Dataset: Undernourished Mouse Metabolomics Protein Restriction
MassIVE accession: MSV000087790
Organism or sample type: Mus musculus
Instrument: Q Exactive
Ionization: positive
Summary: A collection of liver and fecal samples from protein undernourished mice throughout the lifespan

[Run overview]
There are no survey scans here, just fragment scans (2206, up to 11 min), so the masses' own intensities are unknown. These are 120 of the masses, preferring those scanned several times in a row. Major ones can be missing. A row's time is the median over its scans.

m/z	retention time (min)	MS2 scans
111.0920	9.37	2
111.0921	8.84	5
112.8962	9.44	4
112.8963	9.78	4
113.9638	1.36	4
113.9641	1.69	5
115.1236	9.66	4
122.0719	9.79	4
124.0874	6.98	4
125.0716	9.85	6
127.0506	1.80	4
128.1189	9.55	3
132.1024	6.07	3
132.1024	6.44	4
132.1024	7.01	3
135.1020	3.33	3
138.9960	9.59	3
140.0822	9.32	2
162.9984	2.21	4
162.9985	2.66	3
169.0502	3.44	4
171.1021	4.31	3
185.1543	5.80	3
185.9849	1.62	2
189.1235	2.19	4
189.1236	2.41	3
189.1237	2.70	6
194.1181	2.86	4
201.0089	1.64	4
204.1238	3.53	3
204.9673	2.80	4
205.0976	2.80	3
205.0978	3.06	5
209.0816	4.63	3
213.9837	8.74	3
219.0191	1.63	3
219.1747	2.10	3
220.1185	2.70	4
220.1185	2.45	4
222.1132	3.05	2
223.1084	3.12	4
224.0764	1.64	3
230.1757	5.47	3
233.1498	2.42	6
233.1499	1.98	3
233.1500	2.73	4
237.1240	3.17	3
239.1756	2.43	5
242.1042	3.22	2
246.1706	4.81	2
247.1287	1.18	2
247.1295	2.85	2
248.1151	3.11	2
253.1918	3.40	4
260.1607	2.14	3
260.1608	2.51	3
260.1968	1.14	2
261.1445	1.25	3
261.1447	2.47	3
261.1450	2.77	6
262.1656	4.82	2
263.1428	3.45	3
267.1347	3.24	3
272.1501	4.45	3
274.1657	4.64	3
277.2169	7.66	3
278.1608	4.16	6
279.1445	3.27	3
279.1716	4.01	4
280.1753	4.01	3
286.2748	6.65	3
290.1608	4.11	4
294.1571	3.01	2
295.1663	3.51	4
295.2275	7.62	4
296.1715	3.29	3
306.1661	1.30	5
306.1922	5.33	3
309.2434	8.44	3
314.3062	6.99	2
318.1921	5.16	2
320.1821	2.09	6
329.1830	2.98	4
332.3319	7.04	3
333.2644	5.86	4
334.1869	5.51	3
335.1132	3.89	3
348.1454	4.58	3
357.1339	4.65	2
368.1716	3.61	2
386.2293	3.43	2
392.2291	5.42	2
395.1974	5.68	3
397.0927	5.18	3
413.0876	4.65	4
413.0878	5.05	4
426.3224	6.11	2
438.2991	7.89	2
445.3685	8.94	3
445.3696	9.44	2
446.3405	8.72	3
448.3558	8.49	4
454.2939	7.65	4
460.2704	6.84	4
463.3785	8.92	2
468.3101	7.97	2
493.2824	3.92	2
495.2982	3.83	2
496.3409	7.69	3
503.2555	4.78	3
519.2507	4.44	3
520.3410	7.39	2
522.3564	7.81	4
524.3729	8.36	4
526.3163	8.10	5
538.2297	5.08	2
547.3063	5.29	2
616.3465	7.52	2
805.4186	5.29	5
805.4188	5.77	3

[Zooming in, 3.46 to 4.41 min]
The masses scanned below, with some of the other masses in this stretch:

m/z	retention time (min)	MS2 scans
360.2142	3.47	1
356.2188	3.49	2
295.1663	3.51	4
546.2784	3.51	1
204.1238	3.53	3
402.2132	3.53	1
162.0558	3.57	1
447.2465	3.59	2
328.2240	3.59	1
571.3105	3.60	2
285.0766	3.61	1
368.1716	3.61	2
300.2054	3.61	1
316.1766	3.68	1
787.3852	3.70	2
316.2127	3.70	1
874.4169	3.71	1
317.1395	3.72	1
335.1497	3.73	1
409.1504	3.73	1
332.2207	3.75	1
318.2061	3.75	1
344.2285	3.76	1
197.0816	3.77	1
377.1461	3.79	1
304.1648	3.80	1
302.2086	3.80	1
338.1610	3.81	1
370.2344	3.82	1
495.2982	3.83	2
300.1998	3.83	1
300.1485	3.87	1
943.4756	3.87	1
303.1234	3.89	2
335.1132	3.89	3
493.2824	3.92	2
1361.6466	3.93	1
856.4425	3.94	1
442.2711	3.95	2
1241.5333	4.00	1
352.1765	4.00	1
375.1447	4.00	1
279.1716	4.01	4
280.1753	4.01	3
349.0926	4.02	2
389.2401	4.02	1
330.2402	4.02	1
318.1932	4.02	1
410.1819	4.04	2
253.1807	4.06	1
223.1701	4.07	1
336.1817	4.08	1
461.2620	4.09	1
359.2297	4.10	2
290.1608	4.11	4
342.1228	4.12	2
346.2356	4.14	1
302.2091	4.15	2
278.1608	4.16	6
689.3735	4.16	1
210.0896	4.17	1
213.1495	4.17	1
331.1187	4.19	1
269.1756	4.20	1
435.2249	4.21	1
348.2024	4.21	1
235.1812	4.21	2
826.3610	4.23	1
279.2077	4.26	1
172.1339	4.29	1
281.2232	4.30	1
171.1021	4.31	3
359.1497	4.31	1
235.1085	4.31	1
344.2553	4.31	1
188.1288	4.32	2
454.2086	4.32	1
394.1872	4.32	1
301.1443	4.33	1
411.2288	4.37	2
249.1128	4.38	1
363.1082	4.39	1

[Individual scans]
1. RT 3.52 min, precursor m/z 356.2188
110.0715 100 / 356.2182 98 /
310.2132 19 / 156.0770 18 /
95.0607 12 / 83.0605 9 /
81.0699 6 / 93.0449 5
C17H30N3O5+; most likely C17H29N3O5 as [M+H]+. No structure assigned. (p = 0.87). Class: Carboxylic acids and derivatives.
Peak assignments:
- 81.0699 C6H9+
- 83.0605 C4H7N2+
- 93.0449 C5H5N2+
- 95.0607 C5H7N2+
- 110.0715 C5H8N3+
- 156.0770 C6H10N3O2+
- 310.2132 C16H28N3O3+ (CH2O2 lost)
- 356.2182 C17H30N3O5+ precursor

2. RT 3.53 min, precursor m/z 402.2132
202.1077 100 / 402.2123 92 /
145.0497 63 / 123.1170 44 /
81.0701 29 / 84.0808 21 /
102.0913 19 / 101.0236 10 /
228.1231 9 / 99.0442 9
Composition C19H32NO8+; not identified further. (p = 0.98). Class: Carboxylic acids and derivatives.
Peak assignments:
- 81.0701 C6H9+
- 84.0808 C5H10N+
- 99.0442 C5H7O2+
- 101.0236 C4H5O3+
- 102.0913 C5H12NO+
- 123.1170 C9H15+
- 145.0497 C6H9O4+
- 202.1077 C9H16NO4+
- 228.1231 C11H18NO4+
- 402.2123 C19H32NO8+ precursor

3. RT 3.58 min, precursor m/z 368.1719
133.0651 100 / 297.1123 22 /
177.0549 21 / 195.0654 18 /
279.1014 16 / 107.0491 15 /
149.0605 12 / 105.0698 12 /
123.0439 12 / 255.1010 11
C18H26NO7+; most likely C18H22O7 as [M+NH4]+. No structure assigned. (p = 0.97).
Structure candidates for C18H22O7 [M+NH4]+, most likely first:
- Oc1ccc(C(O)C(O)COCC(O)C(O)c2ccc(O)cc2)cc1, p=0.21
- OCC(O)C(O)c1ccc(OC(CO)C(O)c2ccccc2)c(O)c1 (in silico), p=0.03
- not listed, p=0.76
Peak assignments:
- 105.0698 C8H9+
- 107.0491 C7H7O+
- 123.0439 C7H7O2+
- 133.0651 C9H9O+
- 149.0605 C9H9O2+
- 177.0549 C10H9O3+
- 195.0654 C10H11O4+
- 255.1010 C16H15O3+
- 279.1014 C18H15O3+
- 297.1123 C18H17O4+

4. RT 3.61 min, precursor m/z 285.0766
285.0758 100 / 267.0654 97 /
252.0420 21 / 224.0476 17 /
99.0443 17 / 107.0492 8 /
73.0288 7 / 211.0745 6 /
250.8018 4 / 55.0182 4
C16H13O5+; most likely C16H12O5 as [M+H]+. No structure assigned. (p = 0.88).
Peak assignments:
- 55.0182 C3H3O+
- 73.0288 C3H5O2+
- 99.0443 C5H7O2+
- 107.0492 C7H7O+
- 224.0476 C14H8O3+•
- 252.0420 C15H8O4+•
- 267.0654 C16H11O4+ (H2O lost)
- 285.0758 C16H13O5+ precursor

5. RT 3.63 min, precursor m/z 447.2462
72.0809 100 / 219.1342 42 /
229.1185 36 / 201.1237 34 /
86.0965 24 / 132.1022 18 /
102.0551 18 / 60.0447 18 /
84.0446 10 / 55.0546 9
C19H35N4O8+; most likely C19H34N4O8 as [M+H]+. No structure assigned. (p = 1.00).
Structure candidates for C19H34N4O8 [M+H]+, most likely first:
- CC(C)CC(NC(=O)C(CO)NC(=O)C(CCC(=O)O)NC(=O)C(N)C(C)C)C(=O)O (in silico), p=0.19
- not listed, p=0.81
Peak assignments:
- 55.0546 C4H7+
- 60.0447 C2H6NO+
- 72.0809 C4H10N+
- 84.0446 C4H6NO+
- 86.0965 C5H12N+
- 102.0551 C4H8NO2+
- 132.1022 C6H14NO2+
- 201.1237 C9H17N2O3+
- 219.1342 C9H19N2O4+
- 229.1185 C10H17N2O4+

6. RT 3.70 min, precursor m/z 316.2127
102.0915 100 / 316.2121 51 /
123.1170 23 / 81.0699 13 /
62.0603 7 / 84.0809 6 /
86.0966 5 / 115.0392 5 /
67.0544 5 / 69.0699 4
C16H30NO5+; most likely C16H29NO5 as [M+H]+. No structure assigned. (p = 0.95). Class: Fatty Acyls.
Structure candidates for C16H29NO5 [M+H]+, most likely first:
- COC(=O)CCC(=O)OCCN1C(C)(C)CC(O)CC1(C)C, p=0.10
- CC1(C)CC(OC(=O)CCCC(=O)O)CC(C)(C)N1CCO (in silico), p=0.04
- COC(=O)CCC(=O)OC1CC(C)(C)N(CCO)C(C)(C)C1 (in silico), p=0.04
- not listed, p=0.82
Peak assignments:
- 62.0603 C2H8NO+
- 67.0544 C5H7+
- 69.0699 C5H9+
- 81.0699 C6H9+
- 84.0809 C5H10N+
- 86.0966 C5H12N+
- 102.0915 C5H12NO+
- 115.0392 C5H7O3+
- 123.1170 C9H15+
- 316.2121 C16H30NO5+ precursor

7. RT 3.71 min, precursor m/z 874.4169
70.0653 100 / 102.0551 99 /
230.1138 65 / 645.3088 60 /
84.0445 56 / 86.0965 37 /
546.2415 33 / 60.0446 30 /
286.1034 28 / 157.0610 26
C36H60N9O16+; most likely C36H59N9O16 as [M+H]+. No structure assigned. (p = 0.92). Class: Carboxylic acids and derivatives.
Peak assignments:
- 60.0446 C2H6NO+
- 70.0653 C4H8N+
- 84.0445 C4H6NO+
- 86.0965 C5H12N+
- 102.0551 C4H8NO2+
- 157.0610 C6H9N2O3+
- 230.1138 C9H16N3O4+
- 286.1034 C11H16N3O6+

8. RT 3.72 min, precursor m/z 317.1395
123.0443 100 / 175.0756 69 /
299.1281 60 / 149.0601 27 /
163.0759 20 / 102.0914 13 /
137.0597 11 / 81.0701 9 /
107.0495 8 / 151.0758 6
Composition C18H21O5+; not identified further. (p = 1.00).
Peak assignments:
- 81.0701 C6H9+
- 107.0495 C7H7O+
- 123.0443 C7H7O2+
- 137.0597 C8H9O2+
- 149.0601 C9H9O2+
- 151.0758 C9H11O2+
- 163.0759 C10H11O2+
- 175.0756 C11H11O2+
- 299.1281 C18H19O4+ (H2O lost)

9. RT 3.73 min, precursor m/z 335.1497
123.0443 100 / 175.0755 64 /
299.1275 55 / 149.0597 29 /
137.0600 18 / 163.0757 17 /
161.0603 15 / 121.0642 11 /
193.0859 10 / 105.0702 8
C18H23O6+; most likely C18H22O6 as [M+H]+. No structure assigned. (p = 0.91).
Peak assignments:
- 105.0702 C8H9+
- 121.0642 C8H9O+
- 123.0443 C7H7O2+
- 137.0600 C8H9O2+
- 149.0597 C9H9O2+
- 161.0603 C10H9O2+
- 163.0757 C10H11O2+
- 175.0755 C11H11O2+
- 193.0859 C11H13O3+
- 299.1275 C18H19O4+ (2 H2O lost)

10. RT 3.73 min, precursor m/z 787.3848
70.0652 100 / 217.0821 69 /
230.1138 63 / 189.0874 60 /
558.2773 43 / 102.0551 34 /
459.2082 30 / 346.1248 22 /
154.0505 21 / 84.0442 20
C33H55N8O14+; most likely C33H54N8O14 as [M+H]+. No structure assigned. (p = 0.91). Class: Carboxylic acids and derivatives.
Structure candidates for C33H54N8O14 [M+H]+, most likely first:
- CCC(C)C(NC(=O)C(CCC(=O)O)NC(=O)C(CCC(=O)O)NC(=O)C(N)CO)C(=O)NC(C(=O)N1CCCC1C(=O)NC(CC(N)=O)C(=O)O)C(C)C (in silico), p=0.11
- not listed, p=0.89
Peak assignments:
- 70.0652 C4H8N+
- 84.0442 C4H6NO+
- 102.0551 C4H8NO2+
- 154.0505 C7H8NO3+
- 189.0874 C7H13N2O4+
- 217.0821 C8H13N2O5+
- 230.1138 C9H16N3O4+

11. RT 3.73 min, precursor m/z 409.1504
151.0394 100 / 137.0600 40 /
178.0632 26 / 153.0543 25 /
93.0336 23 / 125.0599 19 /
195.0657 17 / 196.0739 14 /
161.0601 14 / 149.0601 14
C20H25O9+; most likely C20H24O9 as [M+H]+. No structure assigned. (p = 0.99).
Structure candidates for C20H24O9 [M+H]+, most likely first:
- COc1cc(C(=O)C(CO)Oc2ccc(C(O)C(O)CO)cc2OC)ccc1O (in silico), p=0.14
- not listed, p=0.86
Peak assignments:
- 93.0336 C6H5O+
- 125.0599 C7H9O2+
- 137.0600 C8H9O2+
- 149.0601 C9H9O2+
- 151.0394 C8H7O3+
- 153.0543 C8H9O3+
- 161.0601 C10H9O2+
- 178.0632 C10H10O3+•
- 195.0657 C10H11O4+
- 196.0739 C10H12O4+•

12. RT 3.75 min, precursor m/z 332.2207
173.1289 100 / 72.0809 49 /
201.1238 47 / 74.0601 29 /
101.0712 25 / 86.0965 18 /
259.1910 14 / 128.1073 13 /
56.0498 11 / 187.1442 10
C15H30N3O5+; most likely C15H29N3O5 as [M+H]+. No structure assigned. (p = 0.98).
Structure candidates for C15H29N3O5 [M+H]+, most likely first:
- Thr-Val-Ile, CCC(C)C(NC(=O)C(NC(=O)C(N)C(C)O)C(C)C)C(=O)O, p=0.21
- Thr-Val-Leu, CC(C)CC(NC(=O)C(NC(=O)C(N)C(C)O)C(C)C)C(=O)O, p=0.17
- not listed, p=0.62
Peak assignments:
- 56.0498 C3H6N+
- 72.0809 C4H10N+
- 74.0601 C3H8NO+
- 86.0965 C5H12N+
- 101.0712 C4H9N2O+
- 128.1073 C7H14NO+
- 173.1289 C8H17N2O2+
- 187.1442 C9H19N2O2+
- 201.1238 C9H17N2O3+
- 259.1910 C14H27O4+ (CH3N3O lost)

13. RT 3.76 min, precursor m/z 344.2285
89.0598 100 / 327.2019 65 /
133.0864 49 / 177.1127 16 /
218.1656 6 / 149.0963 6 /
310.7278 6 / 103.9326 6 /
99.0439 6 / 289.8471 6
heptaethylene glycol, OCCOCCOCCOCCOCCOCCOCCO; C14H30O8, [M+NH4]+. No standard was run. (p = 0.93). Class: Organooxygen compounds.
Structure candidates for C14H30O8 [M+NH4]+, most likely first:
- heptaethylene glycol, OCCOCCOCCOCCOCCOCCOCCO, p=0.93
- not listed, p=0.07
Peak assignments:
- 89.0598 C4H9O2+ from *CCOCCO
- 99.0439 C5H7O2+
- 133.0864 C6H13O3+ from *CCOCCOCCO
- 149.0963 C10H13O+
- 177.1127 C8H17O4+ from *CCOCCOCCOCCO
- 327.2019 C14H31O8+ (NH3 lost)

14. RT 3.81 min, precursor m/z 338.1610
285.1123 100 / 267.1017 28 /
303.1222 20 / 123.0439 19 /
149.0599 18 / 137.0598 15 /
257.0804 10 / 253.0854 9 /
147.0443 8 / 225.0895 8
Composition C17H24NO6+; not identified further. (p = 0.99).
Peak assignments:
- 123.0439 C7H7O2+
- 137.0598 C8H9O2+
- 147.0443 C9H7O2+
- 149.0599 C9H9O2+
- 253.0854 C16H13O3+
- 257.0804 C15H13O4+
- 267.1017 C17H15O3+
- 285.1123 C17H17O4+ (2 H2O + NH3 lost)
- 303.1222 C17H19O5+ (H2O + NH3 lost)

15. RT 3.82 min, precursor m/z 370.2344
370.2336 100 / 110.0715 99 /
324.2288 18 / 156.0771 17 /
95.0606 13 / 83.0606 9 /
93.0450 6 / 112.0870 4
Best ion formula, uncertain: C18H32N3O5+. (p = 0.84).
Peak assignments:
- 83.0606 C4H7N2+
- 93.0450 C5H5N2+
- 95.0606 C5H7N2+
- 110.0715 C5H8N3+
- 112.0870 C5H10N3+
- 156.0771 C6H10N3O2+
- 324.2288 C17H30N3O3+ (CH2O2 lost)
- 370.2336 C18H32N3O5+ precursor

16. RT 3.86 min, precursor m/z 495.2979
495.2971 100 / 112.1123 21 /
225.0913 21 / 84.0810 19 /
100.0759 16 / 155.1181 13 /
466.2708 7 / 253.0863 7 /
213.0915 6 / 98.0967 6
C28H39N4O4+; most likely C28H38N4O4 as [M+H]+. No structure assigned. (p = 0.97).
Structure candidates for C28H38N4O4 [M+H]+, most likely first:
- O=C1CC2NCCCNCCCCN(CCCN1)C(=O)CCc1ccc(O)c(c1)Oc1ccc2cc1 (in silico), p=0.17
- O=C1CC2NCCCNCCCCN(CCCN1)C(=O)C(Cc1ccc(O)cc1)c1cc2ccc1O (in silico), p=0.03
- not listed, p=0.80
Peak assignments:
- 84.0810 C5H10N+
- 98.0967 C6H12N+
- 100.0759 C5H10NO+
- 112.1123 C7H14N+
- 155.1181 C8H15N2O+
- 213.0915 C14H13O2+
- 225.0913 C15H13O2+
- 253.0863 C16H13O3+
- 466.2708 C27H36N3O4+ (CH3N lost)
- 495.2971 C28H39N4O4+ precursor

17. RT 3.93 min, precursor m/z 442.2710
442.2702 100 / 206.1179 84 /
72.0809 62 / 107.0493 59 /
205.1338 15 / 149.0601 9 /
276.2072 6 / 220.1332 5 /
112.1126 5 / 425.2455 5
C25H36N3O4+; most likely C25H35N3O4 as [M+H]+. No structure assigned. (p = 0.98). Class: Phenols.
Structure candidates for C25H35N3O4 [M+H]+, most likely first:
- NCCCCN(CCCNC(=O)CCc1ccc(O)cc1)C(=O)CCc1ccc(O)cc1 (in silico), p=0.17
- O=C(CCc1ccc(O)cc1)NCCCCNCCCNC(=O)CCc1ccc(O)cc1 (in silico), p=0.03
- not listed, p=0.80
Peak assignments:
- 72.0809 C4H10N+
- 107.0493 C7H7O+
- 112.1126 C7H14N+
- 149.0601 C9H9O2+
- 205.1338 C12H17N2O+
- 206.1179 C12H16NO2+
- 220.1332 C13H18NO2+
- 276.2072 C16H26N3O+
- 425.2455 C25H33N2O4+ (NH3 lost)
- 442.2702 C25H36N3O4+ precursor

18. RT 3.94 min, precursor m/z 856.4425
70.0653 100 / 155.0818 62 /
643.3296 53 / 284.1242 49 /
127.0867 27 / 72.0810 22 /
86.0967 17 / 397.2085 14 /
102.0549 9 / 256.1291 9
C37H62N9O14+; most likely C37H61N9O14 as [M+H]+. No structure assigned. (p = 0.95).
Peak assignments:
- 70.0653 C4H8N+
- 72.0810 C4H10N+
- 86.0967 C5H12N+
- 102.0549 C4H8NO2+
- 127.0867 C6H11N2O+
- 155.0818 C7H11N2O2+
- 256.1291 C11H18N3O4+
- 284.1242 C12H18N3O5+

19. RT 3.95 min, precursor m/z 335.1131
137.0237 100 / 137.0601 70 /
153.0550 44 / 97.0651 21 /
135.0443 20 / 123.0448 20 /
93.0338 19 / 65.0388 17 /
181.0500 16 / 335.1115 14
C17H19O7+; most likely C17H18O7 as [M+H]+. No structure assigned. (p = 0.82).
Structure candidates for C17H18O7 [M+H]+, most likely first:
- COc1cc(CO)ccc1OC(CO)C(=O)c1ccc(O)c(O)c1 (in silico), p=0.19
- not listed, p=0.81
Peak assignments:
- 65.0388 C5H5+
- 93.0338 C6H5O+
- 97.0651 C6H9O+
- 123.0448 C7H7O2+
- 135.0443 C8H7O2+
- 137.0237 C7H5O3+
- 137.0601 C8H9O2+
- 153.0550 C8H9O3+
- 181.0500 C9H9O4+
- 335.1115 C17H19O7+ precursor

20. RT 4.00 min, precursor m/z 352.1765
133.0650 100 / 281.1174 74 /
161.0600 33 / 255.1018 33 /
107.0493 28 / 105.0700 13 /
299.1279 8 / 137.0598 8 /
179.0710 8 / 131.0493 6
Best ion formula, uncertain: C18H26NO6+. (p = 0.86).
Peak assignments:
- 105.0700 C8H9+
- 107.0493 C7H7O+
- 131.0493 C9H7O+
- 133.0650 C9H9O+
- 137.0598 C8H9O2+
- 161.0600 C10H9O2+
- 179.0710 C10H11O3+
- 255.1018 C16H15O3+
- 281.1174 C18H17O3+
- 299.1279 C18H19O4+ (2 H2O + NH3 lost)

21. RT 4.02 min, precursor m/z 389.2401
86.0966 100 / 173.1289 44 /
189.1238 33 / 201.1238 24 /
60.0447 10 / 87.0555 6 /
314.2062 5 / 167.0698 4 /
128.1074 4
C17H33N4O6+; most likely C17H32N4O6 as [M+H]+. No structure assigned. (p = 0.98). Class: Polypeptides.
Structure candidates for C17H32N4O6 [M+H]+, most likely first:
- CC(C)CC(NC(=O)C(N)CO)C(=O)NC(CC(C)C)C(=O)NCC(=O)O (in silico), p=0.12
- CCC(C)C(NC(=O)C(N)CO)C(=O)NC(CC(C)C)C(=O)NCC(=O)O (in silico), p=0.03
- not listed, p=0.85
Peak assignments:
- 60.0447 C2H6NO+
- 86.0966 C5H12N+
- 87.0555 C3H7N2O+
- 173.1289 C8H17N2O2+
- 189.1238 C8H17N2O3+
- 201.1238 C9H17N2O3+

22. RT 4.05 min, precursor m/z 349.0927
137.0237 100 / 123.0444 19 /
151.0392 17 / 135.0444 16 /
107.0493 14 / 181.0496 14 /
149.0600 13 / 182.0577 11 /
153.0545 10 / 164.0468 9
C17H17O8+; most likely C17H16O8 as [M+H]+. No structure assigned. (p = 0.96).
Structure candidates for C17H16O8 [M+H]+, most likely first:
- COc1cc(C(=O)O)ccc1OC(CO)C(=O)c1ccc(O)c(O)c1 (in silico), p=0.10
- crassifogenin C, O=C(c1ccc(O)c(O)c1)C(O)CC1(c2ccc(O)c(O)c2)OC1O, p=0.05
- not listed, p=0.85
Peak assignments:
- 107.0493 C7H7O+
- 123.0444 C7H7O2+
- 135.0444 C8H7O2+
- 137.0237 C7H5O3+
- 149.0600 C9H9O2+
- 151.0392 C8H7O3+
- 153.0545 C8H9O3+
- 181.0496 C9H9O4+
- 182.0577 C9H10O4+•

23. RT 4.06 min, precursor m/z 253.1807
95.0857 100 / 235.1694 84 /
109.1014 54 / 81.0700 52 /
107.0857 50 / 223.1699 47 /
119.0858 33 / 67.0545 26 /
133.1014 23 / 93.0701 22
C15H25O3+; most likely C15H24O3 as [M+H]+. No structure assigned. (p = 0.87).
Peak assignments:
- 67.0545 C5H7+
- 81.0700 C6H9+
- 93.0701 C7H9+
- 95.0857 C7H11+
- 107.0857 C8H11+
- 109.1014 C8H13+
- 119.0858 C9H11+
- 133.1014 C10H13+
- 223.1699 C14H23O2+ (CH2O lost)
- 235.1694 C15H23O2+ (H2O lost)

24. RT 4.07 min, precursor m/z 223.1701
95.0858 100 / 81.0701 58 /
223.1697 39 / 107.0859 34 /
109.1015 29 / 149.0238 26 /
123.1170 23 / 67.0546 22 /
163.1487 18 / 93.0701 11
Composition C14H23O2+; not identified further. (p = 1.00).
Peak assignments:
- 67.0546 C5H7+
- 81.0701 C6H9+
- 93.0701 C7H9+
- 95.0858 C7H11+
- 107.0859 C8H11+
- 109.1015 C8H13+
- 123.1170 C9H15+
- 163.1487 C12H19+ (C2H4O2 lost)
- 223.1697 C14H23O2+ precursor

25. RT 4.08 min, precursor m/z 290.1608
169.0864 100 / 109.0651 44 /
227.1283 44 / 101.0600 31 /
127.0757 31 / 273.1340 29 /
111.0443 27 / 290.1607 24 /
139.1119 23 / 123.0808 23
Composition C13H24NO6+; not identified further. (p = 0.99).
Peak assignments:
- 101.0600 C5H9O2+
- 109.0651 C7H9O+
- 111.0443 C6H7O2+
- 123.0808 C8H11O+
- 127.0757 C7H11O2+
- 139.1119 C9H15O+
- 169.0864 C9H13O3+
- 227.1283 C12H19O4+ (CH5NO2 lost)
- 273.1340 C13H21O6+ (NH3 lost)
- 290.1607 C13H24NO6+ precursor

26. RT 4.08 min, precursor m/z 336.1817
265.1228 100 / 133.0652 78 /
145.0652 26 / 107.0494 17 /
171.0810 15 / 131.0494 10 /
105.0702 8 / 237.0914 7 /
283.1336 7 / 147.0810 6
C18H26NO5+; most likely C18H22O5 as [M+NH4]+. No structure assigned. (p = 0.97).
Peak assignments:
- 105.0702 C8H9+
- 107.0494 C7H7O+
- 131.0494 C9H7O+
- 133.0652 C9H9O+
- 145.0652 C10H9O+
- 147.0810 C10H11O+
- 171.0810 C12H11O+
- 237.0914 C16H13O2+
- 265.1228 C18H17O2+
- 283.1336 C18H19O3+ (2 H2O + NH3 lost)

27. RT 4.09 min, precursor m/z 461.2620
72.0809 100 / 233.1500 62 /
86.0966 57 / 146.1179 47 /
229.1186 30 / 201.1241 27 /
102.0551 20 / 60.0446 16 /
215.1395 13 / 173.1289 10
C20H37N4O8+; most likely C20H36N4O8 as [M+H]+. No structure assigned. (p = 0.94).
Peak assignments:
- 60.0446 C2H6NO+
- 72.0809 C4H10N+
- 86.0966 C5H12N+
- 102.0551 C4H8NO2+
- 146.1179 C7H16NO2+
- 173.1289 C8H17N2O2+
- 201.1241 C9H17N2O3+
- 215.1395 C10H19N2O3+
- 229.1186 C10H17N2O4+
- 233.1500 C10H21N2O4+

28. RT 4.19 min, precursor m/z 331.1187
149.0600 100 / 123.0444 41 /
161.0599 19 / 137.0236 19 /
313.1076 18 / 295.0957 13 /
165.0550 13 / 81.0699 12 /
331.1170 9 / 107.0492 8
Composition C18H19O6+; not identified further. (p = 1.00). Class: Furanoid lignans.
Peak assignments:
- 81.0699 C6H9+
- 107.0492 C7H7O+
- 123.0444 C7H7O2+
- 137.0236 C7H5O3+
- 149.0600 C9H9O2+
- 161.0599 C10H9O2+
- 165.0550 C9H9O3+
- 295.0957 C18H15O4+ (2 H2O lost)
- 313.1076 C18H17O5+ (H2O lost)
- 331.1170 C18H19O6+ precursor

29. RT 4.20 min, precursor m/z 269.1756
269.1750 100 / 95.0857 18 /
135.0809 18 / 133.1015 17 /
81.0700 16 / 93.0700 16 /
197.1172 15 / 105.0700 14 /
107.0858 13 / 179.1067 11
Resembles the [M+H-H2O]+ spectrum of FA 18:2;O3 (m/z 311.2217); the precursor differs by -C3H6. Ion formula C15H25O4+. The link is tentative.
Peak assignments:
- 81.0700 C6H9+
- 93.0700 C7H9+
- 95.0857 C7H11+
- 105.0700 C8H9+
- 107.0858 C8H11+
- 133.1015 C10H13+
- 135.0809 C9H11O+
- 269.1750 C15H25O4+ precursor

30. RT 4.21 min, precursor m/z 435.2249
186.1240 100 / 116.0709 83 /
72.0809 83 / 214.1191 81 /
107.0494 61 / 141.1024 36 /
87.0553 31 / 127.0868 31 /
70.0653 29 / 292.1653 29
C21H31N4O6+; most likely C21H30N4O6 as [M+H]+. No structure assigned. (p = 0.97). Class: Carboxylic acids and derivatives.
Peak assignments:
- 70.0653 C4H8N+
- 72.0809 C4H10N+
- 87.0553 C3H7N2O+
- 107.0494 C7H7O+
- 116.0709 C5H10NO2+
- 127.0868 C6H11N2O+
- 141.1024 C7H13N2O+
- 186.1240 C8H16N3O2+
- 214.1191 C9H16N3O3+
- 292.1653 C15H22N3O3+

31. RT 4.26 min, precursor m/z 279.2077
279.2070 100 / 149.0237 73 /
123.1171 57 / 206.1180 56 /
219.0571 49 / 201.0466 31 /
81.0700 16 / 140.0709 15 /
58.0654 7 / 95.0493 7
Best ion formula, uncertain: C16H27N2O2+. This spectrum alone may not be enough to confirm it.

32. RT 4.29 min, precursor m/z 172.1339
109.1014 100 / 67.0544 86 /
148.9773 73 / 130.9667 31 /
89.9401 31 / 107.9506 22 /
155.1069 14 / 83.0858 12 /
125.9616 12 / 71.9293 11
C9H18NO2+; most likely C9H14O2 as [M+NH4]+. No structure assigned. (p = 0.90).
Peak assignments:
- 67.0544 C5H7+
- 83.0858 C6H11+ (C3H7NO2 lost)
- 109.1014 C8H13+ (CH5NO2 lost)
- 155.1069 C9H15O2+ (NH3 lost)

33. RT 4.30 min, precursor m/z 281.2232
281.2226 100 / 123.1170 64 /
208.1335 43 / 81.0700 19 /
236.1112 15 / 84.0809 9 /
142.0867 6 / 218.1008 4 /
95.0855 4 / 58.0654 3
C16H29N2O2+; most likely C16H28N2O2 as [M+H]+. No structure assigned. (p = 0.78).
Structure candidates for C16H28N2O2 [M+H]+, most likely first:
- CC(C)C1CC(=O)N(C2CC(C)(C)NC(C)(C)C2)C1=O, p=0.10
- CC1(C)CC(=O)N(C2CC(C)(C)NC(C)(C)C2)C(=O)C1 (in silico), p=0.05
- CCCC1CC(=O)N(C2CC(C)(C)NC(C)(C)C2)C1=O, p=0.05
- not listed, p=0.80
Peak assignments:
- 58.0654 C3H8N+
- 81.0700 C6H9+
- 84.0809 C5H10N+
- 95.0855 C7H11+
- 123.1170 C9H15+
- 142.0867 C7H12NO2+
- 208.1335 C12H18NO2+ (C4H11N lost)
- 281.2226 C16H29N2O2+ precursor

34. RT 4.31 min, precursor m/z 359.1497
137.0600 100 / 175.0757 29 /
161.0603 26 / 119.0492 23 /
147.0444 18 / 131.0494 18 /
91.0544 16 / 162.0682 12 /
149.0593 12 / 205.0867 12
[M+H-H2O]+ of C20H24O7; best candidate, uncertain: COc1cc(C(O)C(CO)Oc2ccc(C=CCO)cc2OC)ccc1O. (p = 0.58).
Structure candidates for C20H24O7 [M+H-H2O]+, most likely first:
- COc1cc(C(O)C(CO)Oc2ccc(C=CCO)cc2OC)ccc1O, p=0.58
- not listed, p=0.42
Peak assignments:
- 91.0544 C7H7+
- 119.0492 C8H7O+
- 131.0494 C9H7O+
- 137.0600 C8H9O2+
- 147.0444 C9H7O2+
- 149.0593 C9H9O2+
- 161.0603 C10H9O2+
- 162.0682 C10H10O2+•
- 175.0757 C11H11O2+
- 205.0867 C12H13O3+

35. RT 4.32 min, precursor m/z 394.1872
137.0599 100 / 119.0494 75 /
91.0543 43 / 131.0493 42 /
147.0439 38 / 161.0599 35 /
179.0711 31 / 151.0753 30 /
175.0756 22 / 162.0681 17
Elutes with scan 34, and the two masses fit one molecule, C20H24O7, as [M+H-H2O]+ there and [M+NH4]+ here. [M+NH4]+ of C20H24O7; a weak lead is COc1cc(C(O)C(CO)Oc2ccc(C=CCO)cc2OC)ccc1O or something close to it. (p = 0.52).
Structure candidates for C20H24O7 [M+NH4]+, most likely first:
- COc1cc(C(O)C(CO)Oc2ccc(C=CCO)cc2OC)ccc1O, p=0.40
- COc1cc(C(O)CC(O)Oc2ccc(C=CCO)cc2OC)ccc1O, p=0.05
- not listed, p=0.55
Peak assignments:
- 91.0543 C7H7+
- 119.0494 C8H7O+
- 131.0493 C9H7O+
- 137.0599 C8H9O2+
- 147.0439 C9H7O2+
- 151.0753 C9H11O2+
- 161.0599 C10H9O2+
- 162.0681 C10H10O2+•
- 175.0756 C11H11O2+
- 179.0711 C10H11O3+

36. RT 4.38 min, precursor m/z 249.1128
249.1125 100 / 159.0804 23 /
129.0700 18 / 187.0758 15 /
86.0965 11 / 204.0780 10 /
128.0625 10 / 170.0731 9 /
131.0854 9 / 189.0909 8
Mass differences fit C2H4O2 to 189.0909. By mass alone: 131.0854 C10H11+, 129.0700 C10H9+, 86.0965 C5H12N+.

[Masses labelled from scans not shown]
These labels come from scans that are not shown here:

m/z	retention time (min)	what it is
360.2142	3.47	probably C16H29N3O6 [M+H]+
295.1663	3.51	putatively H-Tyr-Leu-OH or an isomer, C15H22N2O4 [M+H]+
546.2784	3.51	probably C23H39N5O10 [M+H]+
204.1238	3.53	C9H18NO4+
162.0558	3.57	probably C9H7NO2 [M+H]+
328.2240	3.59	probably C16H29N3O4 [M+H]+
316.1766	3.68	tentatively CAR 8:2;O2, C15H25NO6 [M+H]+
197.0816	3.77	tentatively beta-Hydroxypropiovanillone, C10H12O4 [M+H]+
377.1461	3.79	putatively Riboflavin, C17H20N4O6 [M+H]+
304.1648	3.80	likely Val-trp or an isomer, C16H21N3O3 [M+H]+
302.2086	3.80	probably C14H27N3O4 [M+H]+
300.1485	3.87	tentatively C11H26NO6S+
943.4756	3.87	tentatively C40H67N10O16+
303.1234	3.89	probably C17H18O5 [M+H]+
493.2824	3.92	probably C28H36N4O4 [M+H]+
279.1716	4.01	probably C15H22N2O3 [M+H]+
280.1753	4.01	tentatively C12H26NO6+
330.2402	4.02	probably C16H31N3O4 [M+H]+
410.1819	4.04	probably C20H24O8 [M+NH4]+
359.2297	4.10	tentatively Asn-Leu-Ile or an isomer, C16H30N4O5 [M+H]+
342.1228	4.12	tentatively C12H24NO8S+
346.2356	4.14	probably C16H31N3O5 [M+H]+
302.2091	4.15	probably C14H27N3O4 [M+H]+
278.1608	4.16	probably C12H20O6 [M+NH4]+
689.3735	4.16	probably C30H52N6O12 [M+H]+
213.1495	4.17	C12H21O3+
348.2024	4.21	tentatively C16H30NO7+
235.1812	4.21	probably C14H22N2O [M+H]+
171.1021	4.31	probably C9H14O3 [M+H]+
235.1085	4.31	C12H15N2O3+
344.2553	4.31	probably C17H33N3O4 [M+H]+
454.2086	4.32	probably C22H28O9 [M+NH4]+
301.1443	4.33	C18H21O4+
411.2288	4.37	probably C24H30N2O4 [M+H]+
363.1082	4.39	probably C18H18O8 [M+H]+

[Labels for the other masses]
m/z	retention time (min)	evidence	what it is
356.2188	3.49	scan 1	probably C17H29N3O5 [M+H]+
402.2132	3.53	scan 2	C19H32NO8+
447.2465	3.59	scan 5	probably C19H34N4O8 [M+H]+
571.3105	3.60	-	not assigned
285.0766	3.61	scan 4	probably C16H12O5 [M+H]+
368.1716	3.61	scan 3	probably C18H22O7 [M+NH4]+
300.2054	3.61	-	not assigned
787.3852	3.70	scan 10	probably C33H54N8O14 [M+H]+
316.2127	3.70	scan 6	probably C16H29NO5 [M+H]+
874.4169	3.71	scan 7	probably C36H59N9O16 [M+H]+
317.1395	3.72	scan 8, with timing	probably [M+H-H2O]+ of the molecule that gives 335.1497 (C18H22O6)
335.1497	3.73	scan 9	probably C18H22O6 [M+H]+
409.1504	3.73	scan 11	probably C20H24O9 [M+H]+
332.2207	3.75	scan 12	probably C15H29N3O5 [M+H]+
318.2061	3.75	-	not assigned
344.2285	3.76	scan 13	heptaethylene glycol, C14H30O8 [M+NH4]+, usually a lab contaminant
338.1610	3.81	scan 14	C17H24NO6+
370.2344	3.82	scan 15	tentatively C18H32N3O5+
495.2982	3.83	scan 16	probably C28H38N4O4 [M+H]+
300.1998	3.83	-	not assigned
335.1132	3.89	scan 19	probably C17H18O7 [M+H]+
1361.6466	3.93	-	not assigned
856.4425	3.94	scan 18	probably C37H61N9O14 [M+H]+
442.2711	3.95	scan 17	probably C25H35N3O4 [M+H]+
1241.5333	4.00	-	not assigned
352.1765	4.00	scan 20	tentatively C18H26NO6+
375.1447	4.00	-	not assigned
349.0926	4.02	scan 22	probably C17H16O8 [M+H]+
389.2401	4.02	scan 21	probably C17H32N4O6 [M+H]+
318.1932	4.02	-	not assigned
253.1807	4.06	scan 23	probably C15H24O3 [M+H]+
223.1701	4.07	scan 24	C14H23O2+
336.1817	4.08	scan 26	probably C18H22O5 [M+NH4]+
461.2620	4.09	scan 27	probably C20H36N4O8 [M+H]+
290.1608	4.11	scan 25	C13H24NO6+
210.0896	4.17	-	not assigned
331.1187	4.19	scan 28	C18H19O6+
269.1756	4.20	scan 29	C15H25O4+
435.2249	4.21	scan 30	probably C21H30N4O6 [M+H]+
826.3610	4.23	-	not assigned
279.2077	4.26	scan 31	tentatively C16H27N2O2+
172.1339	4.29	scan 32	probably C9H14O2 [M+NH4]+
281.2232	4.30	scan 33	probably C16H28N2O2 [M+H]+
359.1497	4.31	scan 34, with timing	probably [M+H-H2O]+ of the molecule that gives 394.1872 (tentatively COc1cc(C(O)C(CO)Oc2ccc(C=CCO)cc2OC)ccc1O or an isomer)
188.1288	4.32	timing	probably [M+NH4]+ of the molecule that gives 171.1021 (C9H14O3)
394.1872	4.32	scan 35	tentatively COc1cc(C(O)C(CO)Oc2ccc(C=CCO)cc2OC)ccc1O or an isomer, C20H24O7 [M+NH4]+
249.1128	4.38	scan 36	not assigned

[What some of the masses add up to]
- At 3.73 min, 2 masses probably come from one molecule, C18H22O6: 335.1497 [M+H]+ and 317.1395 [M+H-H2O]+.
- At 4.31 min, 2 masses probably come from one molecule, C9H14O3: 171.1021 [M+H]+ and 188.1288 [M+NH4]+.
- At 4.32 min, 2 masses probably come from one molecule, tentatively COc1cc(C(O)C(CO)Oc2ccc(C=CCO)cc2OC)ccc1O or an isomer (C20H24O7): 394.1872 [M+NH4]+ and 359.1497 [M+H-H2O]+.